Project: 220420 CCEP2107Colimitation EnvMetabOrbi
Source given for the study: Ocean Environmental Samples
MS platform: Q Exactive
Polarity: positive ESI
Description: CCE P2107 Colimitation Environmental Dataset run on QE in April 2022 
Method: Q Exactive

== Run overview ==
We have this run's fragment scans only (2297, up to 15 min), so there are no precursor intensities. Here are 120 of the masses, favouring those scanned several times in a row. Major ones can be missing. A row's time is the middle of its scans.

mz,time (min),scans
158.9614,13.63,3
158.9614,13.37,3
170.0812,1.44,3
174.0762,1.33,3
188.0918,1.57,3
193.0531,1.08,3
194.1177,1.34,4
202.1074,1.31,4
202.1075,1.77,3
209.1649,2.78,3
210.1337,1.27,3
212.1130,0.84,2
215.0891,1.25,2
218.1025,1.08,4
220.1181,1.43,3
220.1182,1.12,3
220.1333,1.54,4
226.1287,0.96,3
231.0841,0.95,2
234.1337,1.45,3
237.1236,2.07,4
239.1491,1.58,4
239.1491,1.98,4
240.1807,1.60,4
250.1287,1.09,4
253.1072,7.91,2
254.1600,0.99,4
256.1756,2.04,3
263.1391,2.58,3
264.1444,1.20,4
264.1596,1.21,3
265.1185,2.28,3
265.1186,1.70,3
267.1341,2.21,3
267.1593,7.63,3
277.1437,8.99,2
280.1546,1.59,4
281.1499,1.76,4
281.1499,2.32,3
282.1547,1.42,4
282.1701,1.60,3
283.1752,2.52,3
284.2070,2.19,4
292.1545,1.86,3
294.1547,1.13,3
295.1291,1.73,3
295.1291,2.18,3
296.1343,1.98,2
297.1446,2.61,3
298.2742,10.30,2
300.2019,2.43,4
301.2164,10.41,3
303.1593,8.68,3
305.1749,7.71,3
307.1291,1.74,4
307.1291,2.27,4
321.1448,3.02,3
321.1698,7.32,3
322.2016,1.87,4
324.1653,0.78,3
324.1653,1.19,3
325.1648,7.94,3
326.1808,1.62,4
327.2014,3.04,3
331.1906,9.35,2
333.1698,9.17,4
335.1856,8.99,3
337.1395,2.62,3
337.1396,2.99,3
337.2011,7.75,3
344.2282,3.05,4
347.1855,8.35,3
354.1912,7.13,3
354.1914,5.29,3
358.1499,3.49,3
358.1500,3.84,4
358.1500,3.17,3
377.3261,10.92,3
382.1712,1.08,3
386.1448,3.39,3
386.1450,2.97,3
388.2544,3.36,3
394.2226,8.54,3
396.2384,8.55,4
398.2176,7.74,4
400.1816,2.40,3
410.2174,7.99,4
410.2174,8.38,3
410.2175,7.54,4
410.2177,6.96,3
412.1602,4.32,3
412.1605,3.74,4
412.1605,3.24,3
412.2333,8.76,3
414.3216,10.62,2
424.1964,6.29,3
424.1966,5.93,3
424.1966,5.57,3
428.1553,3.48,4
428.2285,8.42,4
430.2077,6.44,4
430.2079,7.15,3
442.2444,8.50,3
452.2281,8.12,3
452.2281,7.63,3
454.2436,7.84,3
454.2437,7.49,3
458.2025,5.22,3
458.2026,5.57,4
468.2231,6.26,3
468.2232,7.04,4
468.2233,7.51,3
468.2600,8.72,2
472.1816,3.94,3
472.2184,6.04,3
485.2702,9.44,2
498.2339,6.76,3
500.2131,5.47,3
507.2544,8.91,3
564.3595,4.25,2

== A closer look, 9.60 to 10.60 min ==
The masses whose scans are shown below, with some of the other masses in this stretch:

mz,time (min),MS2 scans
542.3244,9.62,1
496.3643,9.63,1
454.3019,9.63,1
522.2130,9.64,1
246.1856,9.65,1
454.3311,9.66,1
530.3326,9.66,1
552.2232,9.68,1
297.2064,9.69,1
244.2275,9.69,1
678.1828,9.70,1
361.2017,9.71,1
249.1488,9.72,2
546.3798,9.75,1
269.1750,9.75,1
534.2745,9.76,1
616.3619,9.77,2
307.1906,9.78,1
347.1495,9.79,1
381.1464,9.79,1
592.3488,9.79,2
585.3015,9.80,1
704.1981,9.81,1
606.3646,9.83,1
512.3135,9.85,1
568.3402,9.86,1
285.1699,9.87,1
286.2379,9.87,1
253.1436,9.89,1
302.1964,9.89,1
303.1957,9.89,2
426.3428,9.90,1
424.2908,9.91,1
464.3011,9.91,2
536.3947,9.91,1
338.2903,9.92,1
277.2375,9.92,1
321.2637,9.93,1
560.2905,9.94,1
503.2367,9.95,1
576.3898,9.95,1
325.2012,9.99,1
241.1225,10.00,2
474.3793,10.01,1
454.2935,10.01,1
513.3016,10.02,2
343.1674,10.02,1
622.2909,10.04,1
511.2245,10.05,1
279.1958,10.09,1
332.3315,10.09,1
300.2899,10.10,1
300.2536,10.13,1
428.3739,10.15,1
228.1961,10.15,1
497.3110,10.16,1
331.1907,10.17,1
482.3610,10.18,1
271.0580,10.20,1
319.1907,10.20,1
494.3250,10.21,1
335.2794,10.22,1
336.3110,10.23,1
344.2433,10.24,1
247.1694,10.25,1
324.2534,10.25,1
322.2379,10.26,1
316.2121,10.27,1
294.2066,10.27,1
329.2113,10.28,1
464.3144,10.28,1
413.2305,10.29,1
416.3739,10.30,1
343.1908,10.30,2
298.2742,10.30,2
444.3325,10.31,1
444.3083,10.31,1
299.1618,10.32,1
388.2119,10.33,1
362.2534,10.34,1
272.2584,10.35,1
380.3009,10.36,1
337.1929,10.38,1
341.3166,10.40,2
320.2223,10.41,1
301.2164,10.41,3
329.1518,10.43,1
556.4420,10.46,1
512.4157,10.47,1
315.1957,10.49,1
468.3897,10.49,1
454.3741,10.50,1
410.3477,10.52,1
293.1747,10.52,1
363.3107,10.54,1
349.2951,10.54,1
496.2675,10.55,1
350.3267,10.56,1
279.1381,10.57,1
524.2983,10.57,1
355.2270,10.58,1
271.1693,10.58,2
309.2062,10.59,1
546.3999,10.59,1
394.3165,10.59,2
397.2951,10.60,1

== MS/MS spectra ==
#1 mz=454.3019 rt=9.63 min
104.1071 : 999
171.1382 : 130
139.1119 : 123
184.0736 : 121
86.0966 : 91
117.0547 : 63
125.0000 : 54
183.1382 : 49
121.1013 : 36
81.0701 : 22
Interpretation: Best ion formula, uncertain: C21H44NO9+. A better scan would help confirm this.
Assigned peaks:
117.0547 = C5H9O3+
139.1119 = C9H15O+
171.1382 = C10H19O2+
183.1382 = C11H19O2+

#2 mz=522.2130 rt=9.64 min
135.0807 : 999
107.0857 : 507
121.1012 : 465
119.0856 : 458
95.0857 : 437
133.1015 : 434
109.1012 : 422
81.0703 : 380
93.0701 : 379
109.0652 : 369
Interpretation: Best ion formula, uncertain: C29H32NO8+.
Assigned peaks:
81.0703 = C6H9+
93.0701 = C7H9+
95.0857 = C7H11+
107.0857 = C8H11+
109.0652 = C7H9O+
109.1012 = C8H13+
119.0856 = C9H11+
121.1012 = C9H13+
133.1015 = C10H13+
135.0807 = C9H11O+

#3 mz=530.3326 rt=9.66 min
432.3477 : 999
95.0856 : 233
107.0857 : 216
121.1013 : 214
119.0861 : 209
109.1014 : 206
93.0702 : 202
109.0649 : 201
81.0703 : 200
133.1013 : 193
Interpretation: Likely formula C27H44O9 ([M+NH4]+, ion C27H48NO9+).
Assigned peaks:
81.0703 = C6H9+
93.0702 = C7H9+
95.0856 = C7H11+
107.0857 = C8H11+
109.0649 = C7H9O+
109.1014 = C8H13+
119.0861 = C9H11+
121.1013 = C9H13+
133.1013 = C10H13+

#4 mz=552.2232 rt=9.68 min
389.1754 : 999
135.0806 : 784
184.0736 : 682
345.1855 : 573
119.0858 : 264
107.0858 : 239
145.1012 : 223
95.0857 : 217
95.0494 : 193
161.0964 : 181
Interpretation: Formula candidates: C30H34NO9+, score 0.85. Under C30H34NO9+: peaks explained: 389.1754 C25H25O4+, 345.1855 C24H25O2+, 161.0964 C11H13O+, 145.1012 C11H13+, 135.0806 C9H11O+, 119.0858 C9H11+, 107.0858 C8H11+, 95.0857 C7H11+, 95.0494 C6H7O+.

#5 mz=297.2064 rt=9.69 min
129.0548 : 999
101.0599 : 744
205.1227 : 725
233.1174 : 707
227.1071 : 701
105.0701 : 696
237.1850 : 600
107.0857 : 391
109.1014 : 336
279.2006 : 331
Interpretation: Best ion formula, uncertain: C17H29O4+.
Assigned peaks:
101.0599 = C5H9O2+
105.0701 = C8H9+
107.0857 = C8H11+
109.1014 = C8H13+
129.0548 = C6H9O3+
237.1850 = C15H25O2+ (loss of C2H4O2)

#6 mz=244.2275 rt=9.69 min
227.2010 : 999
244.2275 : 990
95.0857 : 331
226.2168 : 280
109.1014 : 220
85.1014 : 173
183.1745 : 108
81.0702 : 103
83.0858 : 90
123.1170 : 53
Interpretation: Tentatively N-lauroylethanolamine, CCCCCCCCCCCC(=O)NCCO or a related isomer (C14H29NO2, [M+H]+). Class: Organonitrogen compounds.
Assigned peaks:
81.0702 = C6H9+
83.0858 = C6H11+
85.1014 = C6H13+
95.0857 = C7H11+
109.1014 = C8H13+
123.1170 = C9H15+
183.1745 = C12H23O+ (loss of C2H7NO)
226.2168 = C14H28NO+ (loss of H2O)
227.2010 = C14H27O2+ (loss of NH3)
244.2275 = C14H30NO2+ precursor

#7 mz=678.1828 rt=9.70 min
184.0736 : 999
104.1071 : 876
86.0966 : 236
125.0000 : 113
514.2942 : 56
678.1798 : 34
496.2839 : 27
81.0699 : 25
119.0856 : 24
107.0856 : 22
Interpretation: Small ions: 104.1071 C5H14NO+, 86.0966 C5H12N+. Commonly read as 104.1071 (choline), though other structures fit.

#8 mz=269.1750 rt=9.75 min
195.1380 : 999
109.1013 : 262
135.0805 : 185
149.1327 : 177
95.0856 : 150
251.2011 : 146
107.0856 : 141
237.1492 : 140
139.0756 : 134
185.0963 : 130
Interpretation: Likely formula C15H24O4 ([M+H]+, ion C15H25O4+).
Assigned peaks:
95.0856 = C7H11+
107.0856 = C8H11+
109.1013 = C8H13+
135.0805 = C9H11O+
139.0756 = C8H11O2+
149.1327 = C11H17+
185.0963 = C13H13O+
195.1380 = C12H19O2+ (loss of C3H6O2)
237.1492 = C14H21O3+ (loss of CH4O)

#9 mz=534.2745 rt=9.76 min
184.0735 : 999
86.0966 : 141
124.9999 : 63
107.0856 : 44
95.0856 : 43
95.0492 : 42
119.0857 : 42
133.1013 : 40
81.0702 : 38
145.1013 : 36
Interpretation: Small ions: 86.0966 C5H12N+. Formula candidates: C25H46NO7P2+, score 0.33.

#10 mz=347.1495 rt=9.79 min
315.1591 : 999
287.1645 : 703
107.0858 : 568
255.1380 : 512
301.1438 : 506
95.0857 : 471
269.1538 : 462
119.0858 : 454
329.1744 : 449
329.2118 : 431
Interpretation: Likely formula C19H22O6 ([M+H]+, ion C19H23O6+).
Assigned peaks:
95.0857 = C7H11+
107.0858 = C8H11+
119.0858 = C9H11+
255.1380 = C17H19O2+ (loss of C2H4O4)
269.1538 = C18H21O2+ (loss of CH2O4)
301.1438 = C18H21O4+ (loss of CH2O2)

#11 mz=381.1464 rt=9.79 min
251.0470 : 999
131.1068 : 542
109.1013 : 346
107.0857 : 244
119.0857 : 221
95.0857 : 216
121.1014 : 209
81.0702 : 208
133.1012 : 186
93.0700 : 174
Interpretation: Small ions: 133.1012 C10H13+, 131.1068 C7H15O2+, 121.1014 C9H13+, 119.0857 C9H11+, 109.1013 C8H13+, 107.0857 C8H11+, 95.0857 C7H11+, 93.0700 C7H9+, 81.0702 C6H9+. Formula candidates: C19H26O6P+, score 0.28.

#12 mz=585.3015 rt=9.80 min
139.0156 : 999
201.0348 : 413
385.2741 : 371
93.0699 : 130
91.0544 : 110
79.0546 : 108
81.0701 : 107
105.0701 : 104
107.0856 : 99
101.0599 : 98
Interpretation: Small ions: 107.0856 C8H11+, 105.0701 C8H9+, 101.0599 C5H9O2+, 93.0699 C7H9+, 91.0544 C7H7+, 81.0701 C6H9+, 79.0546 C6H7+.

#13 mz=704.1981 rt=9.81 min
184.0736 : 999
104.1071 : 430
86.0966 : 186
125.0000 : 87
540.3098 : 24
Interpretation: Small ions: 104.1071 C5H14NO+, 86.0966 C5H12N+. Commonly read as 104.1071 (choline), though other structures fit.

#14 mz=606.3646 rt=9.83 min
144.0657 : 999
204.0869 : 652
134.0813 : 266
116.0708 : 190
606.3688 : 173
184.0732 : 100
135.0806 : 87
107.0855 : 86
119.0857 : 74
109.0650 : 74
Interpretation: Formula candidates: C33H52NO9+, score 0.78. Under C33H52NO9+: fragment formulas: 204.0869 C8H14NO5+, 135.0806 C9H11O+, 119.0857 C9H11+, 109.0650 C7H9O+, 107.0855 C8H11+.

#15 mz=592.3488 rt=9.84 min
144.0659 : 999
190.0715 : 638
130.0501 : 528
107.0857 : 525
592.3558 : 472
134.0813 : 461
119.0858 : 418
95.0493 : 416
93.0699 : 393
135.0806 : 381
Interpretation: Formula candidates: C32H50NO9+, score 0.83. Under C32H50NO9+: fragment formulas: 190.0715 C7H12NO5+, 135.0806 C9H11O+, 119.0858 C9H11+, 107.0857 C8H11+, 95.0493 C6H7O+, 93.0699 C7H9+.

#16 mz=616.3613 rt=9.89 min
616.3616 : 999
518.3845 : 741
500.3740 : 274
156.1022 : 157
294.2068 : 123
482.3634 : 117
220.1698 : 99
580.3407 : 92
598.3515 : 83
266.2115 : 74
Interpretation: Neutral losses: H2O to 598.3515, 2 H2O to 580.3407, H3PO4 to 518.3845. Small ions: 156.1022 C8H14NO2+. Formula candidates: C33H55KNO7+, score 0.27.

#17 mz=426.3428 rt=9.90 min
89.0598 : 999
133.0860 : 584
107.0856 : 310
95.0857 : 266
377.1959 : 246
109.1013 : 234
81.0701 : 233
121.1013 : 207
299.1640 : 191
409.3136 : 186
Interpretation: Likely formula C21H44O7 ([M+NH4]+, ion C21H48NO7+). Class: Organooxygen compounds. A better scan would help confirm this.
Assigned peaks:
81.0701 = C6H9+
89.0598 = C4H9O2+
95.0857 = C7H11+
107.0856 = C8H11+
109.1013 = C8H13+
121.1013 = C9H13+
133.0860 = C6H13O3+
Ranked candidates for C21H44O7 [M+NH4]+:
0.18 CCCCCCCCCOCCOCCOCCOCCOCCOCCO
0.82 something else

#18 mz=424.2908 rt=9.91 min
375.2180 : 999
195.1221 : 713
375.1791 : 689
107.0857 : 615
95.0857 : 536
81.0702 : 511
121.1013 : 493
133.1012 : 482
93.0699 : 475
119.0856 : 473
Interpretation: Likely formula C20H38O8 ([M+NH4]+, ion C20H42NO8+). A better scan would help confirm this.
Assigned peaks:
81.0702 = C6H9+
93.0699 = C7H9+
95.0857 = C7H11+
107.0857 = C8H11+
119.0856 = C9H11+
121.1013 = C9H13+
133.1012 = C10H13+
195.1221 = C8H19O5+

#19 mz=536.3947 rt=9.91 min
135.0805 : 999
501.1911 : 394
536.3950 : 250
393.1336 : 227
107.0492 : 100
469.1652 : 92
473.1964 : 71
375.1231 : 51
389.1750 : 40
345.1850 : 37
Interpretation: Best ion formula, uncertain: C31H54NO6+. A better scan would help confirm this.
Assigned peaks:
107.0492 = C7H7O+
135.0805 = C9H11O+
536.3950 = C31H54NO6+ precursor

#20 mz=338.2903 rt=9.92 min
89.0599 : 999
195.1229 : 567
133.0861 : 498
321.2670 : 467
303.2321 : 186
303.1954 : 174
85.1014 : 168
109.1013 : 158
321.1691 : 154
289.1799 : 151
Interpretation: Tentatively 2-[2-[2-(2-nonoxyethoxy)ethoxy]ethoxy]ethanol, CCCCCCCCCOCCOCCOCCOCCO or a related isomer (C17H36O5, [M+NH4]+). Class: Organooxygen compounds.
Assigned peaks:
85.1014 = C6H13+
109.1013 = C8H13+
195.1229 = C8H19O5+
Ranked candidates for C17H36O5 [M+NH4]+:
0.34 2-[2-[2-(2-nonoxyethoxy)ethoxy]ethoxy]ethanol, CCCCCCCCCOCCOCCOCCOCCO
0.66 something else

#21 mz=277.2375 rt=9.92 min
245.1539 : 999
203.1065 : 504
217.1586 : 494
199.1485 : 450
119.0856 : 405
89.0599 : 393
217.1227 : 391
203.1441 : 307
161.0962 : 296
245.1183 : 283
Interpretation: The ion is C15H33O4+. Some main peaks are unassigned, so the spectrum may be mixed.

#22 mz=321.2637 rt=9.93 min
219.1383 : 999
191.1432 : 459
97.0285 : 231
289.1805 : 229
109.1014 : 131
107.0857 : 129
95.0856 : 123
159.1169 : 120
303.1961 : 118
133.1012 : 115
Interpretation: Comes out with scan 20, and the two masses fit one molecule, C17H36O5, as [M+NH4]+ there and [M+H]+ here. So this ion is probably C17H37O5+.

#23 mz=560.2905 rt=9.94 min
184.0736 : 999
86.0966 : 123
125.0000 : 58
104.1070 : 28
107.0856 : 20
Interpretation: Small ions: 86.0966 C5H12N+. Formula candidates: C27H48NO7P2+, score 0.38.

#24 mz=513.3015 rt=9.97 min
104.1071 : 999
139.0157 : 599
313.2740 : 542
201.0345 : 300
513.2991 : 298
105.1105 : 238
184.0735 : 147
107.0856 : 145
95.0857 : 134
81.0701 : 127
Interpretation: Small ions: 107.0856 C8H11+, 104.1071 C5H14NO+, 95.0857 C7H11+, 81.0701 C6H9+. Commonly read as 104.1071 (choline), though other structures fit.

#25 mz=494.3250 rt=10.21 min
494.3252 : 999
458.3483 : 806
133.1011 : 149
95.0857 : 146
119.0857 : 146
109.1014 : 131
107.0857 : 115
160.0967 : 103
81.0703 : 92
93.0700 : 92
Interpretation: Neutral losses: HCl to 458.3483. Small ions: 160.0967 C7H14NO3+, 133.1011 C10H13+, 119.0857 C9H11+, 109.1014 C8H13+, 107.0857 C8H11+, 95.0857 C7H11+, 93.0700 C7H9+, 81.0703 C6H9+.

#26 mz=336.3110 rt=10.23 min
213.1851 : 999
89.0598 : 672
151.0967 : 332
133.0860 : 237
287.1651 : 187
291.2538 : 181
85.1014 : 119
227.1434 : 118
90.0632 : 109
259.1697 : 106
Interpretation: The ion is C18H42NO4+. Class: Organooxygen compounds.
Assigned peaks:
85.1014 = C6H13+
151.0967 = C6H15O4+
291.2538 = C16H35O4+ (loss of C2H7N)

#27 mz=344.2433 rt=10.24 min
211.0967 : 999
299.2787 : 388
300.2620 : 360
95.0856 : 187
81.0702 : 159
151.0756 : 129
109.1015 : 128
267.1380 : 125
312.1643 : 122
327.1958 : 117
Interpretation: The ion is C18H34NO5+. Another ion of the same compound would help confirm this. Some main peaks are unassigned, so the spectrum may be mixed.

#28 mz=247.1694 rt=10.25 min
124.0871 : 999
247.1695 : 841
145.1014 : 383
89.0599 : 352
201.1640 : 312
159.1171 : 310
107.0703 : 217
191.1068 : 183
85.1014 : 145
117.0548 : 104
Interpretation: The ion is C16H23O2+.
Assigned peaks:
85.1014 = C6H13+
145.1014 = C11H13+
159.1171 = C12H15+ (loss of C4H8O2)
191.1068 = C12H15O2+ (loss of C4H8)
201.1640 = C15H21+ (loss of CH2O2)
247.1695 = C16H23O2+ precursor

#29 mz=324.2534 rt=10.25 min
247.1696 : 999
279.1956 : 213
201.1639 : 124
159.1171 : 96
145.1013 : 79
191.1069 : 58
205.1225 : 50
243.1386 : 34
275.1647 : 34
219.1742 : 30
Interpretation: Likely formula C19H30O3 ([M+NH4]+, ion C19H34NO3+).
Assigned peaks:
145.1013 = C11H13+
159.1171 = C12H15+
247.1696 = C16H23O2+
279.1956 = C17H27O3+ (loss of C2H7N)

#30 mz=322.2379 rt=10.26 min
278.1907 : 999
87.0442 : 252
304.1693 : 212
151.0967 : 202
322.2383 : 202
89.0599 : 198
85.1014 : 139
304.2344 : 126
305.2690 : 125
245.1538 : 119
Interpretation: Likely formula C19H28O3 ([M+NH4]+, ion C19H32NO3+).

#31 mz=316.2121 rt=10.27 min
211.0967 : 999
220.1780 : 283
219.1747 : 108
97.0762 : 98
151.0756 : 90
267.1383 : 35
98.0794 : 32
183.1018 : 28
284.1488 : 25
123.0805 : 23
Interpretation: Best ion formula, uncertain: C16H30NO5+. A better scan would help confirm this. Some main peaks are unassigned, so the spectrum may be mixed.

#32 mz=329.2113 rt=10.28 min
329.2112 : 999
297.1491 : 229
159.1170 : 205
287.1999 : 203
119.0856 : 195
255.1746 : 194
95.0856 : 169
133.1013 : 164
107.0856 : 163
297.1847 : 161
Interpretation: The ion is C21H29O3+.
Assigned peaks:
95.0856 = C7H11+
107.0856 = C8H11+
119.0856 = C9H11+
133.1013 = C10H13+
159.1170 = C12H15+
255.1746 = C18H23O+ (loss of C3H6O2)
287.1999 = C19H27O2+ (loss of C2H2O)
297.1847 = C20H25O2+ (loss of CH4O)
329.2112 = C21H29O3+ precursor

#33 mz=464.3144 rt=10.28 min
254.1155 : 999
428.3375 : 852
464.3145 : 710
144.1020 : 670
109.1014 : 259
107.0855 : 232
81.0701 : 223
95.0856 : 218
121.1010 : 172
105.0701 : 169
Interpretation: Best ion formula, uncertain: C25H47KNO4+. Another ion of the same compound would help confirm this.
Assigned peaks:
81.0701 = C6H9+
95.0856 = C7H11+
105.0701 = C8H9+
107.0855 = C8H11+
109.1014 = C8H13+
121.1010 = C9H13+
144.1020 = C7H14NO2+
254.1155 = C11H21KNO3+
464.3145 = C25H47KNO4+ precursor

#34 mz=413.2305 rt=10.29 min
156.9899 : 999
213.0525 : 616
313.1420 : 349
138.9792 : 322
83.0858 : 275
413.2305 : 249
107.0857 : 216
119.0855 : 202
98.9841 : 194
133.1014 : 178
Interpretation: Best ion formula, uncertain: C18H38O8P+.
Assigned peaks:
83.0858 = C6H11+
98.9841 = H4O4P+
107.0857 = C8H11+
119.0855 = C9H11+
133.1014 = C10H13+
138.9792 = C2H4O5P+
156.9899 = C2H6O6P+
213.0525 = C6H14O6P+
313.1420 = C12H26O7P+
413.2305 = C18H38O8P+ precursor

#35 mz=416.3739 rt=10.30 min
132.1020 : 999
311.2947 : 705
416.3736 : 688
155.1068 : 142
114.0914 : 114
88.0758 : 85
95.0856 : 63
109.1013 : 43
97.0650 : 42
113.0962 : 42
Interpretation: Tentatively CCCCCCCCCCCCCCCCCC(=O)OCCN(CCO)CCO or a related isomer (C24H49NO4, [M+H]+). Class: Fatty Acyls.
Assigned peaks:
88.0758 = C4H10NO+
95.0856 = C7H11+
97.0650 = C6H9O+
109.1013 = C8H13+
113.0962 = C7H13O+
114.0914 = C6H12NO+
132.1020 = C6H14NO2+
155.1068 = C9H15O2+
311.2947 = C20H39O2+
416.3736 = C24H50NO4+ precursor

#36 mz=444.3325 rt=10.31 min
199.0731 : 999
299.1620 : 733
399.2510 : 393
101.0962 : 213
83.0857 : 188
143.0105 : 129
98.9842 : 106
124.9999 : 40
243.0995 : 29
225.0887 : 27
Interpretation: Likely formula C24H42O6 ([M+NH4]+, ion C24H46NO6+). Some main peaks are unassigned, so the spectrum may be mixed.

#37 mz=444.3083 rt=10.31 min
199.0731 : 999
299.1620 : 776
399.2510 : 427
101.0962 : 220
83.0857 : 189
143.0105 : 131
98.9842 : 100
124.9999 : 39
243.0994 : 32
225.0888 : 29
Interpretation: Likely formula C20H43O7P ([M+NH4]+, ion C20H47NO7P+).
Assigned peaks:
83.0857 = C6H11+
98.9842 = H4O4P+
101.0962 = C6H13O+
143.0105 = C2H8O5P+
199.0731 = C6H16O5P+
299.1620 = C12H28O6P+
399.2510 = C18H40O7P+ (loss of C2H7N)
Ranked candidates for C20H43O7P [M+NH4]+:
0.10 CCCCCCOCCOP(=O)(OCCOCCCC)OCCOCCCC (in silico)
0.90 something else

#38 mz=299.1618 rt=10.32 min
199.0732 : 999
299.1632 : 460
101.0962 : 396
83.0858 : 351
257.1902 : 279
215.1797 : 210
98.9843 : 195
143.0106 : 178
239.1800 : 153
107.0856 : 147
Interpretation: Likely Bis(2-butoxyethyl) hydrogen phosphate, CCCCOCCOP(=O)(O)OCCOCCCC or a close isomer (C12H27O6P, [M+H]+). Class: Organic phosphoric acids and derivatives.
Assigned peaks:
83.0858 = C6H11+
98.9843 = H4O4P+
101.0962 = C6H13O+
107.0856 = C8H11+
143.0106 = C2H8O5P+
199.0732 = C6H16O5P+
299.1632 = C12H28O6P+ precursor
Ranked candidates for C12H27O6P [M+H]+:
0.30 Bis(2-butoxyethyl) hydrogen phosphate, CCCCOCCOP(=O)(O)OCCOCCCC
0.70 something else

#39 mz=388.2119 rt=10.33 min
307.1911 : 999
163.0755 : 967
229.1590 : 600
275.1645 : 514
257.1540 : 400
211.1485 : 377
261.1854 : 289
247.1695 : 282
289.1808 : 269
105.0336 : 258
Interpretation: Likely formula C22H26O5 ([M+NH4]+, ion C22H30NO5+).
Assigned peaks:
105.0336 = C7H5O+
163.0755 = C10H11O2+
211.1485 = C16H19+
229.1590 = C16H21O+
247.1695 = C16H23O2+
257.1540 = C17H21O2+
261.1854 = C17H25O2+
275.1645 = C17H23O3+
289.1808 = C18H25O3+ (loss of C4H5NO2)
307.1911 = C18H27O4+ (loss of C4H3NO)

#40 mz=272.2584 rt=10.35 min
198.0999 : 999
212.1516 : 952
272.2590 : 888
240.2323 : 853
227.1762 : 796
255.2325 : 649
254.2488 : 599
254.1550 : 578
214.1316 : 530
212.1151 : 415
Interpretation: The ion is C16H34NO2+.

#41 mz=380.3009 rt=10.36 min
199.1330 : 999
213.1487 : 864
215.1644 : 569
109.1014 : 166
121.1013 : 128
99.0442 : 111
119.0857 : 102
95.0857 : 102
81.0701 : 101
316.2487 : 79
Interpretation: Likely formula C19H38O6 ([M+NH4]+, ion C19H42NO6+).
Assigned peaks:
81.0701 = C6H9+
95.0857 = C7H11+
99.0442 = C5H7O2+
109.1014 = C8H13+
119.0857 = C9H11+
121.1013 = C9H13+
199.1330 = C11H19O3+
316.2487 = C17H34NO4+

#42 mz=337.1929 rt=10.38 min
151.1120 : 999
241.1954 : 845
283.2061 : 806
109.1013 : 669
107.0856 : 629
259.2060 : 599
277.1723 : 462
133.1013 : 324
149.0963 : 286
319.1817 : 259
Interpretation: Neutral losses: H2O to 319.1817, C2H4O2 to 277.1723. Small ions: 151.1120 C10H15O+, 149.0963 C10H13O+, 133.1013 C10H13+, 109.1013 C8H13+, 107.0856 C8H11+. Formula candidates: C20H30ClO2+, score 0.38.

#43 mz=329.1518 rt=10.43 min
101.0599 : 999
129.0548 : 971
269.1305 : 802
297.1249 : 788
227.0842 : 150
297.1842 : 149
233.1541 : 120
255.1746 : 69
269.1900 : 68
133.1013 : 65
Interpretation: Neutral losses: CH4O to 297.1249, C2H4O2 to 269.1305. Small ions: 133.1013 C10H13+, 129.0548 C6H9O3+, 101.0599 C5H9O2+. Formula candidates: C16H26O5P+, score 0.39.

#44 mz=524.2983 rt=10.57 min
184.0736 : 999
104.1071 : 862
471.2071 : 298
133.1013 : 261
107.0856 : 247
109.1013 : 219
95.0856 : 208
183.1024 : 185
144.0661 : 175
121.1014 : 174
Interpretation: Small ions: 144.0661 C6H10NO3+, 133.1013 C10H13+, 121.1014 C9H13+, 109.1013 C8H13+, 107.0856 C8H11+, 104.1071 C5H14NO+, 95.0856 C7H11+. Commonly read as 104.1071 (choline), though other structures fit. Formula candidates: C24H47NO9P+, score 0.49.

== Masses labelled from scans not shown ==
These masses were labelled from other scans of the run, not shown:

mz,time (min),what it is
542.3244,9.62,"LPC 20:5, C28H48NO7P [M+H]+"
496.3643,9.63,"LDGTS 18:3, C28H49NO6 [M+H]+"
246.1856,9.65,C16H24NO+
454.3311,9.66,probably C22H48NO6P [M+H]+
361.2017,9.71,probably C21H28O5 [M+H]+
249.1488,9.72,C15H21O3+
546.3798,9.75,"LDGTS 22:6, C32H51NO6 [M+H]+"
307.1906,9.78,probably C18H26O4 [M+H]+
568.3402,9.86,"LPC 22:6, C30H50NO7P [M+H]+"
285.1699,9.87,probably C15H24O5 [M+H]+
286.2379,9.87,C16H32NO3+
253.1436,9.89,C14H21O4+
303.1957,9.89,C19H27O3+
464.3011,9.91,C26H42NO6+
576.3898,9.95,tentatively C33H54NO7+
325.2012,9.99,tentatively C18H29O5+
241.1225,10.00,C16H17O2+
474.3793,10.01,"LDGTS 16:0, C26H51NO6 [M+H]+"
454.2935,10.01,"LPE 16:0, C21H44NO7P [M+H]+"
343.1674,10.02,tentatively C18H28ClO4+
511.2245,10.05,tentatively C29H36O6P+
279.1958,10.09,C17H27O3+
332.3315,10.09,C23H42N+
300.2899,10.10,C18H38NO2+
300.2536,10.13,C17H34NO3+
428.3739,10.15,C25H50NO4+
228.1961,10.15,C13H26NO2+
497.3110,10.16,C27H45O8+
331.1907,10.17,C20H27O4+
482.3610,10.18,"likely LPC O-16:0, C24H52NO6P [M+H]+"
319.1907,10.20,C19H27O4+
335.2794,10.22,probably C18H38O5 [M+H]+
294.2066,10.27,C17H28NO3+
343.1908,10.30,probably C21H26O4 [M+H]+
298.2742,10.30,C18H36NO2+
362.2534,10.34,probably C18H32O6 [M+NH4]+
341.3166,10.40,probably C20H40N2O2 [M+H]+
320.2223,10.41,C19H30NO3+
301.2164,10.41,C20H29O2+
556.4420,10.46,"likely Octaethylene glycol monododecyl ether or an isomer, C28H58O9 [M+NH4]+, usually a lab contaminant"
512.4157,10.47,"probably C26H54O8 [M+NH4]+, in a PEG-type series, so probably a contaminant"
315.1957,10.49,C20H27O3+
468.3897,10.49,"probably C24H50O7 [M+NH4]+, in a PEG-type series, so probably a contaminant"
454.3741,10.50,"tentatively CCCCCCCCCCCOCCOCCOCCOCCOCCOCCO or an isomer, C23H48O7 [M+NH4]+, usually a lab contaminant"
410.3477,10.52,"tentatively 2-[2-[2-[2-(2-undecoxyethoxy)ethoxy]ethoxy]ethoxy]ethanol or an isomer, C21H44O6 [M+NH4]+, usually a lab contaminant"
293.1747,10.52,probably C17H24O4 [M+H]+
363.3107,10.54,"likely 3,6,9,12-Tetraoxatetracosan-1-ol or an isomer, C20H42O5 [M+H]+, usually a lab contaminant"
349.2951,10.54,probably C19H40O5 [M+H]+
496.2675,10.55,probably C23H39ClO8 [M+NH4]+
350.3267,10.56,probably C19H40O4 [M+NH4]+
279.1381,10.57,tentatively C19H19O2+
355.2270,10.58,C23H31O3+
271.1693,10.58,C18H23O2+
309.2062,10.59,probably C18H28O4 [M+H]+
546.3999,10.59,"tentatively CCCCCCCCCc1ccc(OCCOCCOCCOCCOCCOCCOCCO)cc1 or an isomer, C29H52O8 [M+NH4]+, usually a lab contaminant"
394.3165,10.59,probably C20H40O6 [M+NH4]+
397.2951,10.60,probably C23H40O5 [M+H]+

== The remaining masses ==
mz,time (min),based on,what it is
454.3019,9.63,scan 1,tentatively C21H44NO9+
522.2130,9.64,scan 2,tentatively C29H32NO8+
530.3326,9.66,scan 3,probably C27H44O9 [M+NH4]+
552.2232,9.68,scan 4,unknown
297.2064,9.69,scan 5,tentatively C17H29O4+
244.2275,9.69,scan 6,"tentatively N-lauroylethanolamine or an isomer, C14H29NO2 [M+H]+"
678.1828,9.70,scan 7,unknown
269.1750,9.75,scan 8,probably C15H24O4 [M+H]+
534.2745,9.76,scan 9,unknown
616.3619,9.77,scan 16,unknown
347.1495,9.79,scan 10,probably C19H22O6 [M+H]+
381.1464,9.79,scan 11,unknown
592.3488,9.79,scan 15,unknown
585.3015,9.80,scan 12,unknown
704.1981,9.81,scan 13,unknown
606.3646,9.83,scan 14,unknown
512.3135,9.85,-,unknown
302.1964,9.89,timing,probably [M+NH4]+ of the molecule that gives 285.1699 (C15H24O5)
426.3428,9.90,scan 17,probably C21H44O7 [M+NH4]+
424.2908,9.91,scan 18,probably C20H38O8 [M+NH4]+
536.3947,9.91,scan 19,tentatively C31H54NO6+
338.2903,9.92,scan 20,"tentatively 2-[2-[2-(2-nonoxyethoxy)ethoxy]ethoxy]ethanol or an isomer, C17H36O5 [M+NH4]+, usually a lab contaminant"
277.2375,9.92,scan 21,probably C15H33O4+ (the spectrum may be mixed)
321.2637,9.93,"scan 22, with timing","probably [M+H]+ of the molecule that gives 338.2903 (C17H36O5), usually a lab contaminant"
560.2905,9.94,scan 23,unknown
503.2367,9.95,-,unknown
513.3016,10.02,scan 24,unknown
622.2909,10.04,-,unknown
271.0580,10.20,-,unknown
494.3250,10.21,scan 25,unknown
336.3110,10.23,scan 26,"C18H42NO4+, in a PEG-type series, so probably a contaminant"
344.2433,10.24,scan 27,probably C18H34NO5+ (the spectrum may be mixed)
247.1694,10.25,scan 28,C16H23O2+
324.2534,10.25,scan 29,probably C19H30O3 [M+NH4]+
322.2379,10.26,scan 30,probably C19H28O3 [M+NH4]+
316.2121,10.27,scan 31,tentatively C16H30NO5+ (the spectrum may be mixed)
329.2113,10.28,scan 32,C21H29O3+
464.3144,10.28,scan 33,tentatively C25H47KNO4+
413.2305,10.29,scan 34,tentatively C18H38O8P+
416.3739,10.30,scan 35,"tentatively CCCCCCCCCCCCCCCCCC(=O)OCCN(CCO)CCO or an isomer, C24H49NO4 [M+H]+, usually a lab contaminant"
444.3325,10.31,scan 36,probably C24H42O6 [M+NH4]+ (the spectrum may be mixed)
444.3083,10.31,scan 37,probably C20H43O7P [M+NH4]+
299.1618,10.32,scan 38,"likely Bis(2-butoxyethyl) hydrogen phosphate or an isomer, C12H27O6P [M+H]+, usually a lab contaminant"
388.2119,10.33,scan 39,probably C22H26O5 [M+NH4]+
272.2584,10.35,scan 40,probably C16H34NO2+
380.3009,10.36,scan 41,probably C19H38O6 [M+NH4]+
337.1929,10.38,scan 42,unknown
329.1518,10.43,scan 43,unknown
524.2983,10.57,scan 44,unknown

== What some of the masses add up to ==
- At 9.87 min, 2 masses probably come from one molecule, C15H24O5: 285.1699 [M+H]+ and 302.1964 [M+NH4]+.
- At 9.92 min, 2 masses probably come from one molecule, tentatively 2-[2-[2-(2-nonoxyethoxy)ethoxy]ethoxy]ethanol or an isomer (C17H36O5), usually a lab contaminant: 338.2903 [M+NH4]+ and 321.2637 [M+H]+.